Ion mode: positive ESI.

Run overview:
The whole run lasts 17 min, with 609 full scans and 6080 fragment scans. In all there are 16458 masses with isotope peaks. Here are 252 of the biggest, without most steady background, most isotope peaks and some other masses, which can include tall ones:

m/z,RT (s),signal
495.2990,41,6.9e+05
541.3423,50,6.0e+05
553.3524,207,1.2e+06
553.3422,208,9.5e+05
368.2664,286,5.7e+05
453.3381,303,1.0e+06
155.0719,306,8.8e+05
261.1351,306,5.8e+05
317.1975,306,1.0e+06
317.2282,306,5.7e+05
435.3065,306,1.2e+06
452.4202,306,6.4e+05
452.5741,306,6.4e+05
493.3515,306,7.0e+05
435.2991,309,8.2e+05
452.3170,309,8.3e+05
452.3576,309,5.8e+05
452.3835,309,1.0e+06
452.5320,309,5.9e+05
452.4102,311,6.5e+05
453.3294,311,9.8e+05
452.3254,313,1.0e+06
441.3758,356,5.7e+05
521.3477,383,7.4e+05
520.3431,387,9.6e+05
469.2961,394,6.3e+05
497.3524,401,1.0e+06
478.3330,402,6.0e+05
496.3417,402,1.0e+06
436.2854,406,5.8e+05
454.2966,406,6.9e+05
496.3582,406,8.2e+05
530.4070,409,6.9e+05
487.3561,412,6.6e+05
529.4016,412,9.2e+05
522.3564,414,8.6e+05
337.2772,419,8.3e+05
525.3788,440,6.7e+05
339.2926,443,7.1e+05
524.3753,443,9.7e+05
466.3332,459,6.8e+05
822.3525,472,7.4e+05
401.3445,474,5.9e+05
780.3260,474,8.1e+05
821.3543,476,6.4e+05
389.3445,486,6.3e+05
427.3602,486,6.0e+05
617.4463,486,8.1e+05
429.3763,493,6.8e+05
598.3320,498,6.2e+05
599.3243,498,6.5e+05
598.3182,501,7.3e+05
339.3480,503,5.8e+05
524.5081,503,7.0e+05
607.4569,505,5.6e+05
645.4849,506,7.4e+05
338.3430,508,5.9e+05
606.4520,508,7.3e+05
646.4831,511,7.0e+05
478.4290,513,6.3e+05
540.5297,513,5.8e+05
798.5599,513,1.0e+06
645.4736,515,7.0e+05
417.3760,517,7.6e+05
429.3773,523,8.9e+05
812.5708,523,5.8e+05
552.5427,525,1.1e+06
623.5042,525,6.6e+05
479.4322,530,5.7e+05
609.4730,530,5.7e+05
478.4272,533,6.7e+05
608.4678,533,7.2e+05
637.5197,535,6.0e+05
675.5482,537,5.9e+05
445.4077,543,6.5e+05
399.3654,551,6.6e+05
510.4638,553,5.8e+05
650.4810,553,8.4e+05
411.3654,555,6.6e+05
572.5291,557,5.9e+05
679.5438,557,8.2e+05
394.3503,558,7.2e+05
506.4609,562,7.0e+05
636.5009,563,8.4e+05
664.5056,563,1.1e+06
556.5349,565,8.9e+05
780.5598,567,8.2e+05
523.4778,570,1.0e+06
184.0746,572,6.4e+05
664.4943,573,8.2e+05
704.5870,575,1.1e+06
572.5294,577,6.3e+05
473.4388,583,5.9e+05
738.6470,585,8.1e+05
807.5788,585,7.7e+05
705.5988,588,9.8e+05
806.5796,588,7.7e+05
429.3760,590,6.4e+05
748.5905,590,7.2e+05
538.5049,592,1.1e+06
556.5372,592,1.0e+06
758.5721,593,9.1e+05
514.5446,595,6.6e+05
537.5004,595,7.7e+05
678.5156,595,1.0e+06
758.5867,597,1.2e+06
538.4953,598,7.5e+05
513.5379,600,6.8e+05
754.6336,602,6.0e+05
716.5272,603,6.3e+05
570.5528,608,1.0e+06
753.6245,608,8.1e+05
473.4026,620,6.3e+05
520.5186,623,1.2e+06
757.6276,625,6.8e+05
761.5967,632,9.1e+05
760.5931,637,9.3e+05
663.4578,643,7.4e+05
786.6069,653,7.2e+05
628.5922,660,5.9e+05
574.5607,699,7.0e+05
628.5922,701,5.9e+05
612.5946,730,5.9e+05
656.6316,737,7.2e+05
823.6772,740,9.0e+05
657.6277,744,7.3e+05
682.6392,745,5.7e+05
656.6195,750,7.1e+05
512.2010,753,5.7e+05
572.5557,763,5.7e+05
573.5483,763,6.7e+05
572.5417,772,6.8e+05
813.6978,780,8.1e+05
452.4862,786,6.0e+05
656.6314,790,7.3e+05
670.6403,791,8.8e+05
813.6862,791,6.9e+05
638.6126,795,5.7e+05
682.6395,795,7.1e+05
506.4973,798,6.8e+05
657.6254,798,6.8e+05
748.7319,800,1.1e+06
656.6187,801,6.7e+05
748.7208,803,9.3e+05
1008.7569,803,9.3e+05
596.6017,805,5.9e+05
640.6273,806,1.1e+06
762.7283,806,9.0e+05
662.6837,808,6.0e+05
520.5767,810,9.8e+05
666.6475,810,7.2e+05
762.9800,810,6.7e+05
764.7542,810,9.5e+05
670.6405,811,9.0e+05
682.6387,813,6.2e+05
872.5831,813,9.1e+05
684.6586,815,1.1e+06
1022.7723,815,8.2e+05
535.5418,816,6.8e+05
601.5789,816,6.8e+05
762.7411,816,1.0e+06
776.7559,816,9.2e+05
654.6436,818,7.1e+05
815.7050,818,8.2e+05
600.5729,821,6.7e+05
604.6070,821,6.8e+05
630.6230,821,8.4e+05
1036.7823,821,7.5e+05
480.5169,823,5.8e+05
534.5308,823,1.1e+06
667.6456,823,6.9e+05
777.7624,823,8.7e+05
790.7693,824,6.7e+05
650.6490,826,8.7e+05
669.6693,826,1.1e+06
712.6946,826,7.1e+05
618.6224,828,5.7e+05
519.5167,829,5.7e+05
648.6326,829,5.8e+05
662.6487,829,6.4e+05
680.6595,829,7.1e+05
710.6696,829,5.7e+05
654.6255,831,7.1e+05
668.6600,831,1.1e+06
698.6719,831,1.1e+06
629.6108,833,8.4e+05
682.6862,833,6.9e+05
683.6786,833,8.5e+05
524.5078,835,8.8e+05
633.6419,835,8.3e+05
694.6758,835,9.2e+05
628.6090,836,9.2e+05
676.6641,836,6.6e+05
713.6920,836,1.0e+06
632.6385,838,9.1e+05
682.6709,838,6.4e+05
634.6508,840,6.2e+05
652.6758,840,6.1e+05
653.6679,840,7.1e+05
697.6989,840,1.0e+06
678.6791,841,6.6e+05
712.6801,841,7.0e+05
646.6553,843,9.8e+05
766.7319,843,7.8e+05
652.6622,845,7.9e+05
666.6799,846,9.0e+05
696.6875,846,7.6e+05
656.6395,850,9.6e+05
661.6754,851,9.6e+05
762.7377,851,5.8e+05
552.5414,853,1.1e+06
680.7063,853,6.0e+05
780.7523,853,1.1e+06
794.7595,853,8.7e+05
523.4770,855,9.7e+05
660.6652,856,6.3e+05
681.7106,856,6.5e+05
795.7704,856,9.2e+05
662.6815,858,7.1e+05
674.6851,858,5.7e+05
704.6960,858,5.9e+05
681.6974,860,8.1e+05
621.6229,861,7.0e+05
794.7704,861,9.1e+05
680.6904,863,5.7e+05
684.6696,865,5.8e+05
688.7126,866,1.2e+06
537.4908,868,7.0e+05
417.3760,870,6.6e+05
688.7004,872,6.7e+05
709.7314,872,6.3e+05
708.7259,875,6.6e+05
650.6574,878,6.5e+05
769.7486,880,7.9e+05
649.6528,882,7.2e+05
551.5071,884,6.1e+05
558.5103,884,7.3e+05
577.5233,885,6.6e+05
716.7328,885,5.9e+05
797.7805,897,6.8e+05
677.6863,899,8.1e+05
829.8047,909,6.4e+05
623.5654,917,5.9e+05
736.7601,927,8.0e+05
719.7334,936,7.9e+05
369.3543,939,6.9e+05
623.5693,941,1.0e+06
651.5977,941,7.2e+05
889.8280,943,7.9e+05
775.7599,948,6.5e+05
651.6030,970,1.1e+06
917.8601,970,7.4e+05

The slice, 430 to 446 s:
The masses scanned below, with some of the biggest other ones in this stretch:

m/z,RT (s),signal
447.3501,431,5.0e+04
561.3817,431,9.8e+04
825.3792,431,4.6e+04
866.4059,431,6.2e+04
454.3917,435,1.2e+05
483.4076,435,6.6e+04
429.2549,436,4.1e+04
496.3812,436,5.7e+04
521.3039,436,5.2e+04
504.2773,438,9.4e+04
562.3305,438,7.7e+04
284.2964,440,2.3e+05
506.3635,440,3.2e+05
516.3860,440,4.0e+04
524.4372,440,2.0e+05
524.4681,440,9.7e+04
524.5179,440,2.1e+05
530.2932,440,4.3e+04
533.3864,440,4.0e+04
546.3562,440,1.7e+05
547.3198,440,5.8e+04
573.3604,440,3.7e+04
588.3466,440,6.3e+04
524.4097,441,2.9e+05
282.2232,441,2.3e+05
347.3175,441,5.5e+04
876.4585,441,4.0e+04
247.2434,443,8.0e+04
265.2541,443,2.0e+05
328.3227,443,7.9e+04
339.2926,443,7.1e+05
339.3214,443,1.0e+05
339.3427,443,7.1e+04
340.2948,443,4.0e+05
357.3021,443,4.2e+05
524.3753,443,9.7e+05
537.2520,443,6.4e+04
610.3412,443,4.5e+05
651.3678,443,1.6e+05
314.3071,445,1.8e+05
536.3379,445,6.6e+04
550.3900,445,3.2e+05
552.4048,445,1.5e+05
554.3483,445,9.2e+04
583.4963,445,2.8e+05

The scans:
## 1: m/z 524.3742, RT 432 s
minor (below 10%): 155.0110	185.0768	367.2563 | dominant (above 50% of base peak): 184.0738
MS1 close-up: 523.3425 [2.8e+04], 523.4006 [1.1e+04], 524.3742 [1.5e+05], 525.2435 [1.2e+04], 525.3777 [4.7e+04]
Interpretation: The ion is C26H55NO7P+. Likely class: Glycerophospholipids.
Fragment ions:
184.0738 C5H15NO4P+
155.0110 C3H8O5P+

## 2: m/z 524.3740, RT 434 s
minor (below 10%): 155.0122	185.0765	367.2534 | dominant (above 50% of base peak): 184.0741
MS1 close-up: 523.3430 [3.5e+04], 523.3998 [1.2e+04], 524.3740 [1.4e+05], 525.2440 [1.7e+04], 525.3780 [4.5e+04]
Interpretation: Lipid: LPC 18:0 (C26H54NO7P, [M+H]+).
Fragment ions:
184.0741 C5H15NO4P+

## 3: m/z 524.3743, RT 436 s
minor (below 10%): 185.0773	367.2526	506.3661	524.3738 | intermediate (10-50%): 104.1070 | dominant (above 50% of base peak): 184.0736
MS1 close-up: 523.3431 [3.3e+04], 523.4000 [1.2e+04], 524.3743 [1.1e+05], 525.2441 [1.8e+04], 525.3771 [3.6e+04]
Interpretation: Level 3: LPC 18:0 | C26H54NO7P | [M+H]+.
Fragment ions:
524.3738 C26H55NO7P+ (precursor)
184.0736 C5H15NO4P+
104.1070 C5H14NO+

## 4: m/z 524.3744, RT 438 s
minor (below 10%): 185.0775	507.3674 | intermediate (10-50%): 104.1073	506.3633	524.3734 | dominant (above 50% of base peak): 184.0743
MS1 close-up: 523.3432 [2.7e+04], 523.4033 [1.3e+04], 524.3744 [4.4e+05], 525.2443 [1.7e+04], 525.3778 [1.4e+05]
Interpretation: Lipid: LPC 18:0 (C26H54NO7P, [M+H]+).
Fragment ions:
524.3734 C26H55NO7P+ (precursor)
506.3633 C26H53NO6P+ (loss of H2O)
184.0743 C5H15NO4P+
104.1073 C5H14NO+

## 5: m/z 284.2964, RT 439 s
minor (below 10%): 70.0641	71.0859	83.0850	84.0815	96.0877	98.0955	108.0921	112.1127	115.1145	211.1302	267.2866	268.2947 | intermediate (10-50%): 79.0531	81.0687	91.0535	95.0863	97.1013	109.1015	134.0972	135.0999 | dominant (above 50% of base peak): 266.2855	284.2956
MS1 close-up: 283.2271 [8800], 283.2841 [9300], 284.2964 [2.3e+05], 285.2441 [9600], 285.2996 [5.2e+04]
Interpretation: Ion C18H38NO+, likely [M+H]+ of C18H37NO; structure open.
Fragment ions:
284.2956 C18H38NO+ (precursor)
266.2855 C18H36N+ (loss of H2O)
112.1127 C7H14N+ (loss of C11H24O)
109.1015 C8H13+
97.1013 C7H13+ (loss of C11H25NO)
95.0863 C7H11+
84.0815 C5H10N+
83.0850 C6H11+
71.0859 C5H11+

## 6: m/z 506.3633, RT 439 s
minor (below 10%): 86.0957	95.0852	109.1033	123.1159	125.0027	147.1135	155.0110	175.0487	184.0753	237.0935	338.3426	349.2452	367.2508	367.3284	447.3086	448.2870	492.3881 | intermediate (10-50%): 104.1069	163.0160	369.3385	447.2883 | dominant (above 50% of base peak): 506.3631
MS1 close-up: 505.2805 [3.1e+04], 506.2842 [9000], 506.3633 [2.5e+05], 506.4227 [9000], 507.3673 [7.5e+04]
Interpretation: Appears at about the same time as scan 2, and the two masses fit one molecule, C26H54NO7P, as [M+H]+ there and [M+H-H2O]+ here. So this ion is probably C26H53NO6P+.
Fragment ions:
506.3631 C26H53NO6P+ (precursor)
447.2883 C23H44O6P+ (loss of C3H9N)
369.3385 C23H45O3+ (loss of C3H8NO3P)
338.3426 C22H44NO+ (loss of C4H9O5P)
184.0753 C12H10NO+
163.0160 C5H8O4P+
155.0110 C3H8O5P+
104.1069 C5H14NO+
95.0852 C7H11+
86.0957 C5H12N+

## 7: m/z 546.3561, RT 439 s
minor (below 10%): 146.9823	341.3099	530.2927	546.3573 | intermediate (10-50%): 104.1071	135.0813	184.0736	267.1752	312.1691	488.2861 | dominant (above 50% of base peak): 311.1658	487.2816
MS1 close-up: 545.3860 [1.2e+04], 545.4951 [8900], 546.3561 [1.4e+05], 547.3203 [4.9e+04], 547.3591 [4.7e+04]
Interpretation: Appears at about the same time as scan 2, and the two masses fit one molecule, C26H54NO7P, as [M+H]+ there and [M+Na]+ here. That would make the ion C26H54NNaO7P+.
Fragment ions:
546.3573 C26H54NNaO7P+ (precursor)
487.2816 C23H45NaO7P+ (loss of C3H9N)
267.1752 C19H23O+
146.9823 C2H5NaO4P+
135.0813 C9H11O+
104.1071 C5H14NO+

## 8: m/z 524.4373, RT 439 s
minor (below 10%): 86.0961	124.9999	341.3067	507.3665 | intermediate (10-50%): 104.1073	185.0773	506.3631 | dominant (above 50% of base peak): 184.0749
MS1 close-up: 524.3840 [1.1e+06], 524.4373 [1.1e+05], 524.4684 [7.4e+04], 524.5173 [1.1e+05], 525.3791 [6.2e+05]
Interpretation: By mass alone: 104.1073 C5H14NO+. Possible markers: 104.1073 (choline). Tentative formulas, best first: C31H58NO5+ 0.11. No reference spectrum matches. The spectrum may be mixed.

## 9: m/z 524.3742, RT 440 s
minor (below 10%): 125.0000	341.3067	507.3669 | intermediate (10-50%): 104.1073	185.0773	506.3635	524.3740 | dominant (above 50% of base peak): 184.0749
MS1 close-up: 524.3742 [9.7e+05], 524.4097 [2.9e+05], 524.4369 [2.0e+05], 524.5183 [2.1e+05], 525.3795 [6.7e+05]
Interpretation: [M+H]+ of LPC 18:0, C26H54NO7P; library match, given at the level the spectrum supports. Class: lysophosphatidylcholine.
Fragment ions:
524.3740 C26H55NO7P+ (precursor)
506.3635 C26H53NO6P+ (loss of H2O)
341.3067 C21H41O3+ (loss of C5H14NO4P)
184.0749 C5H15NO4P+
125.0000 C2H6O4P+
104.1073 C5H14NO+

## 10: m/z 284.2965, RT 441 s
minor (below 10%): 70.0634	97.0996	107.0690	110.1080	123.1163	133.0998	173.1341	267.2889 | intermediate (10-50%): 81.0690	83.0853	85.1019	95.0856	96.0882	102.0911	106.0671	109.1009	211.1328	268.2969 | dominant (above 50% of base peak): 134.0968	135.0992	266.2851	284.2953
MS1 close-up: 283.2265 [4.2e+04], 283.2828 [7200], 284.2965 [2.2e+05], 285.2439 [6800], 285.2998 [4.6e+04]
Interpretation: The ion is C18H38NO+.
Fragment ions:
284.2953 C18H38NO+ (precursor)
266.2851 C18H36N+ (loss of H2O)
123.1163 C9H15+
109.1009 C8H13+
102.0911 C5H12NO+ (loss of C13H26)
95.0856 C7H11+
85.1019 C6H13+ (loss of C12H25NO)
83.0853 C6H11+

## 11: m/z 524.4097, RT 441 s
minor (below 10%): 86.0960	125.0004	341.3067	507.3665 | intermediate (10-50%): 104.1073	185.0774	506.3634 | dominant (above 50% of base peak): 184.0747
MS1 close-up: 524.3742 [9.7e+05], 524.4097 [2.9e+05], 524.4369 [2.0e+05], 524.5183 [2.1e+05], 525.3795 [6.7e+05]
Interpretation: By mass alone: 104.1073 C5H14NO+. Possible markers: 104.1073 (choline). Tentative formulas, best first: C29H54N3O5+ 0.13. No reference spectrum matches. The spectrum may be mixed.

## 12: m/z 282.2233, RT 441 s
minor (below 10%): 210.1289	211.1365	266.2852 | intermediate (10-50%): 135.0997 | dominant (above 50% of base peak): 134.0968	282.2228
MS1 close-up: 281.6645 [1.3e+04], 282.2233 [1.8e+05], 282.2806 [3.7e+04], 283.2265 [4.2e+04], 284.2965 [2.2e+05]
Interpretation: The ion is C20H28N+. Likely class: Benzene and substituted derivatives.
Fragment ions:
282.2228 C20H28N+ (precursor)
210.1289 C15H16N+ (loss of C5H12)
134.0968 C9H12N+ (loss of C11H16)

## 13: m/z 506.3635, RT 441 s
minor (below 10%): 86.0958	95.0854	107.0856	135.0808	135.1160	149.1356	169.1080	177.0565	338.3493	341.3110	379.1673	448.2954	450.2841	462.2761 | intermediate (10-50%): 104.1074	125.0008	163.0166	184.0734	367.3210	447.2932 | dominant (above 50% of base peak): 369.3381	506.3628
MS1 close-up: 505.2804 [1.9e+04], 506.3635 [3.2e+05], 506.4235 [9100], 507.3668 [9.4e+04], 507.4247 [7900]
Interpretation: Appears at about the same time as scan 2, and the two masses fit one molecule, C26H54NO7P, as [M+H]+ there and [M+H-H2O]+ here. So this ion is probably C26H53NO6P+.
Fragment ions:
506.3628 C26H53NO6P+ (precursor)
369.3381 C23H45O3+ (loss of C3H8NO3P)
367.3210 C23H43O3+ (loss of C3H10NO3P)
184.0734 C5H15NO4P+
163.0166 C5H8O4P+
135.0808 C9H11O+
125.0008 C2H6O4P+
107.0856 C8H11+
104.1074 C5H14NO+
95.0854 C7H11+
86.0958 C5H12N+

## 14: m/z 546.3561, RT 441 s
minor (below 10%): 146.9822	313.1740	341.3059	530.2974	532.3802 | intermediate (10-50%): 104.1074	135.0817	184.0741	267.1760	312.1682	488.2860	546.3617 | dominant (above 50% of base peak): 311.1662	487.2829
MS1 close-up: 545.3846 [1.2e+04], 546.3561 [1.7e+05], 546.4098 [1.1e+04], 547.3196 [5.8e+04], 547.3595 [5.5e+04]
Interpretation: Comes out with scan 2, and the two masses fit one molecule, C26H54NO7P, as [M+H]+ there and [M+Na]+ here. That would make the ion C26H54NNaO7P+.
Fragment ions:
487.2829 C23H45NaO7P+ (loss of C3H9N)
341.3059 C21H41O3+
267.1760 C19H23O+
146.9822 C2H5NaO4P+
135.0817 C9H11O+
104.1074 C5H14NO+

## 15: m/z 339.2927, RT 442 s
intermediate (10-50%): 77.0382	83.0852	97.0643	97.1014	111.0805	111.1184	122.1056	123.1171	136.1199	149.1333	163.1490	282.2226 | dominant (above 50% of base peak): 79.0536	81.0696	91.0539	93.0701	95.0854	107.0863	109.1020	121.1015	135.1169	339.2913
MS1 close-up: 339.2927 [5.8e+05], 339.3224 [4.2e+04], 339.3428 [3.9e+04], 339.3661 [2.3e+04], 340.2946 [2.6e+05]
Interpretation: The ion is C21H39O3+. Likely class: Glycerolipids.
Fragment ions:
339.2913 C21H39O3+ (precursor)
163.1490 C12H19+ (loss of C9H20O3)
149.1333 C11H17+ (loss of C10H22O3)
135.1169 C10H15+
123.1171 C9H15+
121.1015 C9H13+
111.0805 C7H11O+
109.1020 C8H13+
107.0863 C8H11+
97.1014 C7H13+
97.0643 C6H9O+
95.0854 C7H11+
93.0701 C7H9+
91.0539 C7H7+
83.0852 C6H11+
81.0696 C6H9+
79.0536 C6H7+
77.0382 C6H5+

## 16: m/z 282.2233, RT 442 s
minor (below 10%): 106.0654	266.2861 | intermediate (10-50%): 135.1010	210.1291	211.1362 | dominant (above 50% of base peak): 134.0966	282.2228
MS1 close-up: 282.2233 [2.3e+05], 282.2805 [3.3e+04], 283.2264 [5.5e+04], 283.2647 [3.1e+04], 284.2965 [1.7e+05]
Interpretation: The ion is C20H28N+. Likely class: Benzene and substituted derivatives.
Fragment ions:
282.2228 C20H28N+ (precursor)
211.1362 C15H17N+•
210.1291 C15H16N+ (loss of C5H12)
134.0966 C9H12N+ (loss of C11H16)
106.0654 C7H8N+ (loss of C13H20)

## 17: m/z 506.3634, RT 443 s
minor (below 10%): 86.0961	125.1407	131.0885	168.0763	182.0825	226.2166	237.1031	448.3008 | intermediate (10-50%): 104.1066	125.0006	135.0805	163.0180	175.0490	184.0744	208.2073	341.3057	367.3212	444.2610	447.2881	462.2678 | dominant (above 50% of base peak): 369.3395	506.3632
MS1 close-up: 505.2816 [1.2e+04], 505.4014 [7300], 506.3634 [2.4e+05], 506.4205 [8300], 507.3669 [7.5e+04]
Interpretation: Appears at about the same time as scan 2, and the two masses fit one molecule, C26H54NO7P, as [M+H]+ there and [M+H-H2O]+ here. That would make the ion C26H53NO6P+.
Fragment ions:
506.3632 C26H53NO6P+ (precursor)
447.2881 C23H44O6P+ (loss of C3H9N)
369.3395 C23H45O3+ (loss of C3H8NO3P)
367.3212 C23H43O3+ (loss of C3H10NO3P)
341.3057 C21H41O3+ (loss of C5H12NO3P)
226.2166 C14H28NO+
208.2073 C14H26N+
184.0744 C5H15NO4P+
182.0825 C9H12NO3+
135.0805 C9H11O+
125.0006 C2H6O4P+
104.1066 C5H14NO+
86.0961 C5H12N+

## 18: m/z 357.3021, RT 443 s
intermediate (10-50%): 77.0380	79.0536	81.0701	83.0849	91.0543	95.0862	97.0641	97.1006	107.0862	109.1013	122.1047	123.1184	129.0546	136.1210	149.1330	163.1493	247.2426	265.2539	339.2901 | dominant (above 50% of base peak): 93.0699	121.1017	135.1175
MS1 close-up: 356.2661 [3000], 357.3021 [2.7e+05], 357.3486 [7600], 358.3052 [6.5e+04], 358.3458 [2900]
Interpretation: Tentative: MG 18:1 (C21H40O4, [M+H]+). (monoacylglycerol).
Fragment ions:
339.2901 C21H39O3+ (loss of H2O)
265.2539 C18H33O+ (loss of C3H8O3)
247.2426 C18H31+
163.1493 C12H19+
149.1330 C11H17+
135.1175 C10H15+
121.1017 C9H13+
109.1013 C8H13+
107.0862 C8H11+
97.1006 C7H13+
97.0641 C6H9O+
95.0862 C7H11+
93.0699 C7H9+
83.0849 C6H11+
81.0701 C6H9+
79.0536 C6H7+

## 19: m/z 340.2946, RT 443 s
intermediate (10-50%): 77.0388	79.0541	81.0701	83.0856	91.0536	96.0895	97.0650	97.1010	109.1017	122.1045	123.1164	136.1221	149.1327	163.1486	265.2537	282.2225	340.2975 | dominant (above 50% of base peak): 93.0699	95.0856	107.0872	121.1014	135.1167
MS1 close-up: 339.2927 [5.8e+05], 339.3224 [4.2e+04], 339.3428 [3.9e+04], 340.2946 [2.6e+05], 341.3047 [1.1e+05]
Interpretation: Probably MG 18:1, C21H40O4, as [M+H-H2O]+. The selected precursor is its M+1 isotope peak.

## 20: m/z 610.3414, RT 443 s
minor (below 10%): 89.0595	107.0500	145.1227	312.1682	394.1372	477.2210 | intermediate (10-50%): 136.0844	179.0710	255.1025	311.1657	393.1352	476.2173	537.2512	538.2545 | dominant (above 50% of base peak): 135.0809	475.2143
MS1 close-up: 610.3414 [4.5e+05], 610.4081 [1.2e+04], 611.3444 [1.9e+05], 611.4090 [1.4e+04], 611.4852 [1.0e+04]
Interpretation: By mass alone: 107.0500 C7H7O+, 89.0595 C4H9O2+. Formula: undetermined. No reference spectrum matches.

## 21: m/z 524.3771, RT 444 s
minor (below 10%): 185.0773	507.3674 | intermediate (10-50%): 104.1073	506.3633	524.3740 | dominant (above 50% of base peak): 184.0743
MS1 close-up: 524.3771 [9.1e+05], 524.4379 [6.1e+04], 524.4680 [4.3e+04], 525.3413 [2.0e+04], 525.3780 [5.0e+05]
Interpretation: Level 3: LPC 18:0 | C26H54NO7P | [M+H]+.
Fragment ions:
524.3740 C26H55NO7P+ (precursor)
506.3633 C26H53NO6P+ (loss of H2O)
184.0743 C5H15NO4P+
104.1073 C5H14NO+

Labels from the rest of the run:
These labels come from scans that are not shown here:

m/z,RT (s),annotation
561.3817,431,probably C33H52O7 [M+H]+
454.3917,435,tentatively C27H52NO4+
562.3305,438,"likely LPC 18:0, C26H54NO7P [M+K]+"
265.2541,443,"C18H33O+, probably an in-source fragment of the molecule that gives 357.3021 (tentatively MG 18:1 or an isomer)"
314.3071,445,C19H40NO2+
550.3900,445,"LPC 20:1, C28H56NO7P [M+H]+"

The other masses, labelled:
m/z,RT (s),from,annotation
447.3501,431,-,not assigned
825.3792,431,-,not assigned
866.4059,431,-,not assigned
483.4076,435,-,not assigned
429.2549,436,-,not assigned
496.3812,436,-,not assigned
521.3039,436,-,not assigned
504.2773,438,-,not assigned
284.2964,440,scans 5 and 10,probably C18H37NO [M+H]+
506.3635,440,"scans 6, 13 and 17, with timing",probably [M+H-H2O]+ of the molecule that gives 524.3753 (LPC 18:0)
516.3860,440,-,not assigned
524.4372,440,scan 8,not assigned
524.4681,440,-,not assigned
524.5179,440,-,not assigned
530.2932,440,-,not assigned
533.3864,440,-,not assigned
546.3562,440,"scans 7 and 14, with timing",probably [M+Na]+ of the molecule that gives 524.3753 (LPC 18:0)
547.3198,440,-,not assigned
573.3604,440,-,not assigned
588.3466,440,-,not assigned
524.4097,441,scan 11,not assigned
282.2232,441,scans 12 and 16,C20H28N+
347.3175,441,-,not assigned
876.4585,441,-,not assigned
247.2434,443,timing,probably an in-source fragment of the molecule that gives 357.3021 (tentatively MG 18:1 or an isomer)
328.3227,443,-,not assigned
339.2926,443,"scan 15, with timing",probably [M+H-H2O]+ of the molecule that gives 357.3021 (tentatively MG 18:1 or an isomer)
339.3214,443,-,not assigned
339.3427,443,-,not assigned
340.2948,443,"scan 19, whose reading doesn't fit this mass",not assigned
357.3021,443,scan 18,"tentatively MG 18:1 or an isomer, C21H40O4 [M+H]+"
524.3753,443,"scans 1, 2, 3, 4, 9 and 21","LPC 18:0, C26H54NO7P [M+H]+"
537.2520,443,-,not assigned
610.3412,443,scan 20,not assigned
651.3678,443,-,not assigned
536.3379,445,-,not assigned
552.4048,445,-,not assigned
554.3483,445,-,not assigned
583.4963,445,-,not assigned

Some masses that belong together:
- At 443 s, 3 masses probably come from one molecule, LPC 18:0 (C26H54NO7P): 524.3753 [M+H]+, 546.3562 [M+Na]+ and 506.3635 [M+H-H2O]+.
- At 443 s, 4 masses probably come from one molecule, tentatively MG 18:1 or an isomer (C21H40O4): 357.3021 [M+H]+, 339.2926 [M+H-H2O]+, 247.2434 fragment and 265.2541 fragment.